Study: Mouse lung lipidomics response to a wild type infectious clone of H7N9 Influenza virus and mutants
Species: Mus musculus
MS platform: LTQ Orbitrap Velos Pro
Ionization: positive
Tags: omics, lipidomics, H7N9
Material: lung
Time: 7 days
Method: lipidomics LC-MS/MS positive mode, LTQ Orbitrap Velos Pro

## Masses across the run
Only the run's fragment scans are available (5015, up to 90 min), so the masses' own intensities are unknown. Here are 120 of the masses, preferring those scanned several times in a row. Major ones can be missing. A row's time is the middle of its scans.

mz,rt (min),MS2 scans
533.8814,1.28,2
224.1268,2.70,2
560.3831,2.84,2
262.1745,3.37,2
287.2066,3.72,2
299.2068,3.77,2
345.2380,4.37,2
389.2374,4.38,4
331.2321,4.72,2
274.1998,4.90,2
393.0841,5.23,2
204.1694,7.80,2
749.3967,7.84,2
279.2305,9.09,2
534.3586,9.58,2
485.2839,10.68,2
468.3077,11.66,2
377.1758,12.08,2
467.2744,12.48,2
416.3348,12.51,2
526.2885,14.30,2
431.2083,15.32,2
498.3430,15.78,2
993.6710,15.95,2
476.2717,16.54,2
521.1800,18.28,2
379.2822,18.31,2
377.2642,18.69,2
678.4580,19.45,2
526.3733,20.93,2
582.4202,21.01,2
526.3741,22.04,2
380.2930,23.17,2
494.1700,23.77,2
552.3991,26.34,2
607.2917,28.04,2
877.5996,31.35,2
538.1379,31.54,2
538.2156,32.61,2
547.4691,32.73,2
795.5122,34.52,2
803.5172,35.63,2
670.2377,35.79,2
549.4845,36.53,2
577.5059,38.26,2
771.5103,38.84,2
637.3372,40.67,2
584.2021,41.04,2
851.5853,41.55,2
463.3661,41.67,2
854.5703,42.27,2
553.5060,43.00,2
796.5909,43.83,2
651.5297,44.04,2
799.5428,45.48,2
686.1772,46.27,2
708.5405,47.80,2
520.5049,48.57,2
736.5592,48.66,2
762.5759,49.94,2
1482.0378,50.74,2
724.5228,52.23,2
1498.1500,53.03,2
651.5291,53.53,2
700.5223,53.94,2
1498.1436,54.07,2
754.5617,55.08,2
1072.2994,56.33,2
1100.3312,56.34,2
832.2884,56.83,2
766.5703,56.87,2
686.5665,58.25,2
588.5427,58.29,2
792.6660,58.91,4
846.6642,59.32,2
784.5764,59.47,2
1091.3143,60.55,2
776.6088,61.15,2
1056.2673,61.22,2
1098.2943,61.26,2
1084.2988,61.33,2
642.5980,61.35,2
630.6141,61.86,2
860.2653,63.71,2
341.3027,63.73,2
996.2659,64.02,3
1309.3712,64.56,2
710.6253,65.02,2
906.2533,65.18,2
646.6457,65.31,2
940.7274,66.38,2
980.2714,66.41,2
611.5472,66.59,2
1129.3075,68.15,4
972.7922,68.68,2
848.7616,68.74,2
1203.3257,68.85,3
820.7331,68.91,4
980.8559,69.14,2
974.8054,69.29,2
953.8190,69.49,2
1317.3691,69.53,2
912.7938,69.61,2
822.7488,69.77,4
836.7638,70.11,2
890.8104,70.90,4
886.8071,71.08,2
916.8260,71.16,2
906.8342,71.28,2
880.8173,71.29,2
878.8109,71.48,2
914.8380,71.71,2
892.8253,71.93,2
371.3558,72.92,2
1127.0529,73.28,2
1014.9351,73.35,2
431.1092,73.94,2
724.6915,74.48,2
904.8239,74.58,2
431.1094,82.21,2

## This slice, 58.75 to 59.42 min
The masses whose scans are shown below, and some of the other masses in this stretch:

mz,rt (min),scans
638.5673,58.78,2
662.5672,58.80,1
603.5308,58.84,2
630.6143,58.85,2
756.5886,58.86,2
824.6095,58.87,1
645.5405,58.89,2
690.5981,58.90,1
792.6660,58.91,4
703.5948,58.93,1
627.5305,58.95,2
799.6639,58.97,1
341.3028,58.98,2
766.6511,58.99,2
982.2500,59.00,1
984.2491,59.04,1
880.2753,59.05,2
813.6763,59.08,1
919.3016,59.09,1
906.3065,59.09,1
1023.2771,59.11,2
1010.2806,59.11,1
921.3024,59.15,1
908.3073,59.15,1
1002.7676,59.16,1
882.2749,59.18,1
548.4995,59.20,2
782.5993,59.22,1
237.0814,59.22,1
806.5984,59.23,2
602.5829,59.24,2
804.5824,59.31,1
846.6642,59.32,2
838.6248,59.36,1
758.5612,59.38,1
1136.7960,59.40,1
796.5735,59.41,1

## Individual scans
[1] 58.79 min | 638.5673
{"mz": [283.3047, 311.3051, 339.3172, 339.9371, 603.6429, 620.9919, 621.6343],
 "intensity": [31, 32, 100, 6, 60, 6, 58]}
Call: Ion formula C39H76NO5+; adduct and structure open. A better scan would help confirm this. Much of the strong signal is not assigned to this ion.

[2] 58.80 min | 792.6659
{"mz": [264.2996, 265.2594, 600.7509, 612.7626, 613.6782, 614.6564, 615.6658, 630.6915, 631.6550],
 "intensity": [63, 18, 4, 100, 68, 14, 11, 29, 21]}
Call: Ion formula C48H90NO7+; adduct and structure open. A better scan would help confirm this. Much of the strong signal is not assigned to this ion.

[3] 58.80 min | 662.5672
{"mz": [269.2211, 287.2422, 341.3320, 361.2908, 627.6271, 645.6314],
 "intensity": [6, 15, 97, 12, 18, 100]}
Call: Ion formula C41H76NO5+; adduct and structure open. A better scan would help confirm this. Much of the strong signal is not assigned to this ion.

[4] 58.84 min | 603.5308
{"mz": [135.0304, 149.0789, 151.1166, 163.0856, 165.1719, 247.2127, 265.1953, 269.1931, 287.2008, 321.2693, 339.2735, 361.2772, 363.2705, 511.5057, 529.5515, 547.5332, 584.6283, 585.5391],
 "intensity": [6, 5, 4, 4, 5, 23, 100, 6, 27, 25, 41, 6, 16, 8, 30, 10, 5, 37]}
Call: Ion formula probably C39H71O4+. A better scan would help confirm this.

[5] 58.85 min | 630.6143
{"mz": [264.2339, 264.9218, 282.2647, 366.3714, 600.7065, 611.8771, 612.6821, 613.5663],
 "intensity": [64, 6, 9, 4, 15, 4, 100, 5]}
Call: Ion formula C42H80NO2+; adduct and structure open. A better scan would help confirm this. Much of the strong signal is not assigned to this ion.

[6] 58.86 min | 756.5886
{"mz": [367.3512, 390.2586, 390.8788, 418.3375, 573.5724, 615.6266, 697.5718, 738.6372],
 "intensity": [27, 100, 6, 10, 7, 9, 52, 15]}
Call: Ion formula C43H83NO7P+; adduct and structure open. A better scan would help confirm this.

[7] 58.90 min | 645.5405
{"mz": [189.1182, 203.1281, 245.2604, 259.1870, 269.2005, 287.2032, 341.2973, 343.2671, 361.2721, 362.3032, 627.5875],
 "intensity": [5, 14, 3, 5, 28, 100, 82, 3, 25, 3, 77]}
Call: Ion formula probably C41H73O5+.

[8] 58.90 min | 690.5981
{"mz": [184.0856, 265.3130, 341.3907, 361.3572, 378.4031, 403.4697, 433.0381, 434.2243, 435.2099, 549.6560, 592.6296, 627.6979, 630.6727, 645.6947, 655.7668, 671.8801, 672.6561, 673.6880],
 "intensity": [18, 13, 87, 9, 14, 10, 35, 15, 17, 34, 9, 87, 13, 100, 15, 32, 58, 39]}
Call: Ion formula probably C43H80NO5+. Much of the strong signal is not assigned to this ion.

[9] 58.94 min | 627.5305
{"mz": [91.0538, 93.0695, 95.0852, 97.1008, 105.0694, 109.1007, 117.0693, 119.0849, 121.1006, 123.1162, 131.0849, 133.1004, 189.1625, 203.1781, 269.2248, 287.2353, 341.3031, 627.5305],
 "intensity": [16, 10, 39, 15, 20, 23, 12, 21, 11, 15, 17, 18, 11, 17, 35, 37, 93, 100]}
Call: Ion formula probably C41H71O4+.
Assigned peaks:
- m/z 91.0538 C7H7+
- m/z 93.0695 C7H9+
- m/z 95.0852 C7H11+
- m/z 97.1008 C7H13+
- m/z 105.0694 C8H9+
- m/z 109.1007 C8H13+
- m/z 117.0693 C9H9+
- m/z 119.0849 C9H11+
- m/z 121.1006 C9H13+
- m/z 123.1162 C9H15+
- m/z 131.0849 C10H11+
- m/z 133.1004 C10H13+
- m/z 189.1625 C14H21+
- m/z 203.1781 C15H23+
- m/z 269.2248 C20H29+
- m/z 287.2353 C20H31O+
- m/z 341.3031 C21H41O3+
- m/z 627.5305 C41H71O4+ precursor

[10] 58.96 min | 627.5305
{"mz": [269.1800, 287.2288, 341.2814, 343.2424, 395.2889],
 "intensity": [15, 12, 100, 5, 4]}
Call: Ion formula probably C41H71O4+.
Assigned peaks:
- m/z 341.2814 C24H37O+

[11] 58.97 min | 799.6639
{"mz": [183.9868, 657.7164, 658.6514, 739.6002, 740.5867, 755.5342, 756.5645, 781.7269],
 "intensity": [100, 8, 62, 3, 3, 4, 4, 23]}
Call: Ion formula C46H92N2O6P+; adduct and structure open.

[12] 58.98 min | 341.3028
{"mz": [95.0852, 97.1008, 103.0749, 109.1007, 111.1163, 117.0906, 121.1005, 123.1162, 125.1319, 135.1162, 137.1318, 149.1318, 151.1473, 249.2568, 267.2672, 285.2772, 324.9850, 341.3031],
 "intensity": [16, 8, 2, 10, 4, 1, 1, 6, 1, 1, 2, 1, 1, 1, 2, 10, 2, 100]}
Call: Probably MG 18:0, C21H42O4, as [M+H-H2O]+. (p = 0.83).
Assigned peaks:
- m/z 95.0852 C7H11+
- m/z 97.1008 C7H13+
- m/z 103.0749 C5H11O2+
- m/z 109.1007 C8H13+
- m/z 111.1163 C8H15+
- m/z 117.0906 C6H13O2+
- m/z 121.1005 C9H13+
- m/z 123.1162 C9H15+
- m/z 125.1319 C9H17+
- m/z 135.1162 C10H15+
- m/z 137.1318 C10H17+
- m/z 149.1318 C11H17+
- m/z 151.1473 C11H19+
- m/z 249.2568 C18H33+ loss of C3H8O3
- m/z 267.2672 C18H35O+ loss of C3H6O2
- m/z 285.2772 C18H37O2+ loss of C3H4O
- m/z 341.3031 C21H41O3+ precursor

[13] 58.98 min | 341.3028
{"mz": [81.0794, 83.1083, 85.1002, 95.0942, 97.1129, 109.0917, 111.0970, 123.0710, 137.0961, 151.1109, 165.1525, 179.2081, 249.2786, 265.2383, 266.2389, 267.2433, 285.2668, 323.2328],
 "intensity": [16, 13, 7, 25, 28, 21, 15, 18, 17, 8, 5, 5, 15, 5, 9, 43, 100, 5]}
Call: Ion formula C21H41O3+; adduct and structure open. A better scan would help confirm this. Much of the strong signal is not assigned to this ion.

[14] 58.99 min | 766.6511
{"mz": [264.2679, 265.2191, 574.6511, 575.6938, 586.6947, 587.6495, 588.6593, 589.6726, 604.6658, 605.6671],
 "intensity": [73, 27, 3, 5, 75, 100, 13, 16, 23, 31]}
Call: Ion formula probably C46H88NO7+.

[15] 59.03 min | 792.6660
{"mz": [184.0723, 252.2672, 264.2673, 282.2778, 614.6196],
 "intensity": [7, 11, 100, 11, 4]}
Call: Tentatively the lipid HexCer 42:2;O2 (C48H91NO8, [M+H-H2O]+). (p = 0.54).
Assigned peaks:
- m/z 252.2672 C17H34N+
- m/z 264.2673 C18H34N+
- m/z 282.2778 C18H36NO+
- m/z 614.6196 C42H80NO+

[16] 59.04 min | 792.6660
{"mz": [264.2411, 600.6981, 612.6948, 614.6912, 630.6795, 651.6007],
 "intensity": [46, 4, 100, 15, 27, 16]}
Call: Ion formula C48H90NO7+; adduct and structure open. A better scan would help confirm this. Much of the strong signal is not assigned to this ion.

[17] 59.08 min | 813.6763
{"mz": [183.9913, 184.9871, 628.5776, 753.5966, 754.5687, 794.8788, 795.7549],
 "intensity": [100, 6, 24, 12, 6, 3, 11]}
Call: Ion formula probably C47H94N2O6P+. A better scan would help confirm this. (p = 0.59).
Assigned peaks:
- m/z 183.9913 C7H5O4P+•
- m/z 628.5776 C38H79NO3P+
- m/z 753.5966 C44H84NO6P+•

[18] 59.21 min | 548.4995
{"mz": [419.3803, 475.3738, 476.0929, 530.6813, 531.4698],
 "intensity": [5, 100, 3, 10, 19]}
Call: Ion formula C35H66NO3+; adduct and structure open. A better scan would help confirm this. Much of the strong signal is not assigned to this ion.

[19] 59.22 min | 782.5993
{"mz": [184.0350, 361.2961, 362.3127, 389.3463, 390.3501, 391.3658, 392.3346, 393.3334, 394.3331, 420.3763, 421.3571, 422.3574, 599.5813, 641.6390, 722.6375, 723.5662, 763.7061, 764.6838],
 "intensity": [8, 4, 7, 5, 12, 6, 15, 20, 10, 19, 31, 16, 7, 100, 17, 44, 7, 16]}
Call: Ion formula probably C45H85NO7P+.

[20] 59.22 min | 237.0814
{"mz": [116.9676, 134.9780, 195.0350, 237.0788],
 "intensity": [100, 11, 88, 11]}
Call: Reads as inorganic or metal-containing ion. (p = 0.93)

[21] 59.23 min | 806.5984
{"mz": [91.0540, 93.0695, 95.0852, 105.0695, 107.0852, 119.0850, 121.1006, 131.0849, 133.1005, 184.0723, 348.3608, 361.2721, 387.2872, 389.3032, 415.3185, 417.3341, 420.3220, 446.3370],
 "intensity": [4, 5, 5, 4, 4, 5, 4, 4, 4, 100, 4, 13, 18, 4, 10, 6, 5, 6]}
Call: Ion formula probably C47H85NO7P+. (p = 0.69).
Assigned peaks:
- m/z 91.0540 C7H7+
- m/z 93.0695 C7H9+
- m/z 95.0852 C7H11+
- m/z 119.0850 C9H11+
- m/z 121.1006 C9H13+
- m/z 133.1005 C10H13+
- m/z 184.0723 C5H15NO4P+
- m/z 361.2721 C23H37O3+
- m/z 387.2872 C25H39O3+
- m/z 415.3185 C27H43O3+
- m/z 417.3341 C27H45O3+
- m/z 420.3220 C22H47NO4P+
- m/z 446.3370 C24H49NO4P+

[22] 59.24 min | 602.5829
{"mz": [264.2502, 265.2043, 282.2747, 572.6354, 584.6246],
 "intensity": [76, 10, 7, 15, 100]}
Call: Ion formula C40H76NO2+; adduct and structure open. A better scan would help confirm this. Much of the strong signal is not assigned to this ion.

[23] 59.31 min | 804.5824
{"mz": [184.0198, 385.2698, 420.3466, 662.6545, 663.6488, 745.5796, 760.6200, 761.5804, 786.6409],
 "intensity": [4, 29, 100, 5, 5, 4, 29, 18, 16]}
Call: Probably PE O-40:4, C45H84NO7P, as [M+Na]+. Another ion of the same compound would help confirm this. (p = 0.71).
Assigned peaks:
- m/z 420.3466 C26H46NO3+
- m/z 761.5804 C44H83NaO6P+ loss of HNCO

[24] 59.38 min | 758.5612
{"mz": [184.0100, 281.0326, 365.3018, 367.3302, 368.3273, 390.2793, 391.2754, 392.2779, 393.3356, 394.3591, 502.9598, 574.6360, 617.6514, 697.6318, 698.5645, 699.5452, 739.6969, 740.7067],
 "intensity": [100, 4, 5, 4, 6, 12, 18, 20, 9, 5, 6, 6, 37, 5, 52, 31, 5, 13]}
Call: Ion formula probably C42H81NO8P+. A better scan would help confirm this.

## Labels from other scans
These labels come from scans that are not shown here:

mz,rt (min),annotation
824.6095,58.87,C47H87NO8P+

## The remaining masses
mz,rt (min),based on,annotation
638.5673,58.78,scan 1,probably C39H76NO5+ (the spectrum may be mixed)
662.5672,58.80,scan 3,probably C41H76NO5+ (the spectrum may be mixed)
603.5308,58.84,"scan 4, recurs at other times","tentatively C39H71O4+ (perhaps background, or a peak's tail)"
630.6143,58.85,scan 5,probably C42H80NO2+ (the spectrum may be mixed)
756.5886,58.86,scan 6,probably C43H83NO7P+
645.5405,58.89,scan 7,tentatively C41H73O5+
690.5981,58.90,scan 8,tentatively C43H80NO5+ (the spectrum may be mixed)
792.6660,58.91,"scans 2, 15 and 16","tentatively HexCer 42:2;O2, C48H91NO8 [M+H-H2O]+"
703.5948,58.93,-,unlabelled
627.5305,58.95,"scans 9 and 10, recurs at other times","tentatively C41H71O4+ (perhaps background, or a peak's tail)"
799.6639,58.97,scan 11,probably C46H92N2O6P+
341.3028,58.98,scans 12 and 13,"likely MG 18:0, C21H42O4 [M+H-H2O]+"
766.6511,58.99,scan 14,tentatively C46H88NO7+
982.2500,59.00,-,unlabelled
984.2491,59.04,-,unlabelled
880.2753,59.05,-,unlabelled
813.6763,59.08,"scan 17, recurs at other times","tentatively C47H94N2O6P+ (perhaps background, or a peak's tail)"
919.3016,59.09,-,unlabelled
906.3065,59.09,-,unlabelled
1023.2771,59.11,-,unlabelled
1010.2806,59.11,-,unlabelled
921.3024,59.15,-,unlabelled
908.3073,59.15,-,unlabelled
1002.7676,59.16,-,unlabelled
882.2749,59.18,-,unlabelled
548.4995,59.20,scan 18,probably C35H66NO3+ (the spectrum may be mixed)
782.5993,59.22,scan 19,tentatively C45H85NO7P+
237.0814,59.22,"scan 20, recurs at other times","probably an inorganic or metal-containing ion (perhaps background, or a peak's tail)"
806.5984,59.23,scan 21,tentatively C47H85NO7P+
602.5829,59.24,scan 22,probably C40H76NO2+ (the spectrum may be mixed)
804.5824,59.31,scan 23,"likely PE O-40:4, C45H84NO7P [M+Na]+"
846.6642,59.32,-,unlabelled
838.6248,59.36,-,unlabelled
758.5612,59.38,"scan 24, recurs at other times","tentatively C42H81NO8P+ (perhaps background, or a peak's tail)"
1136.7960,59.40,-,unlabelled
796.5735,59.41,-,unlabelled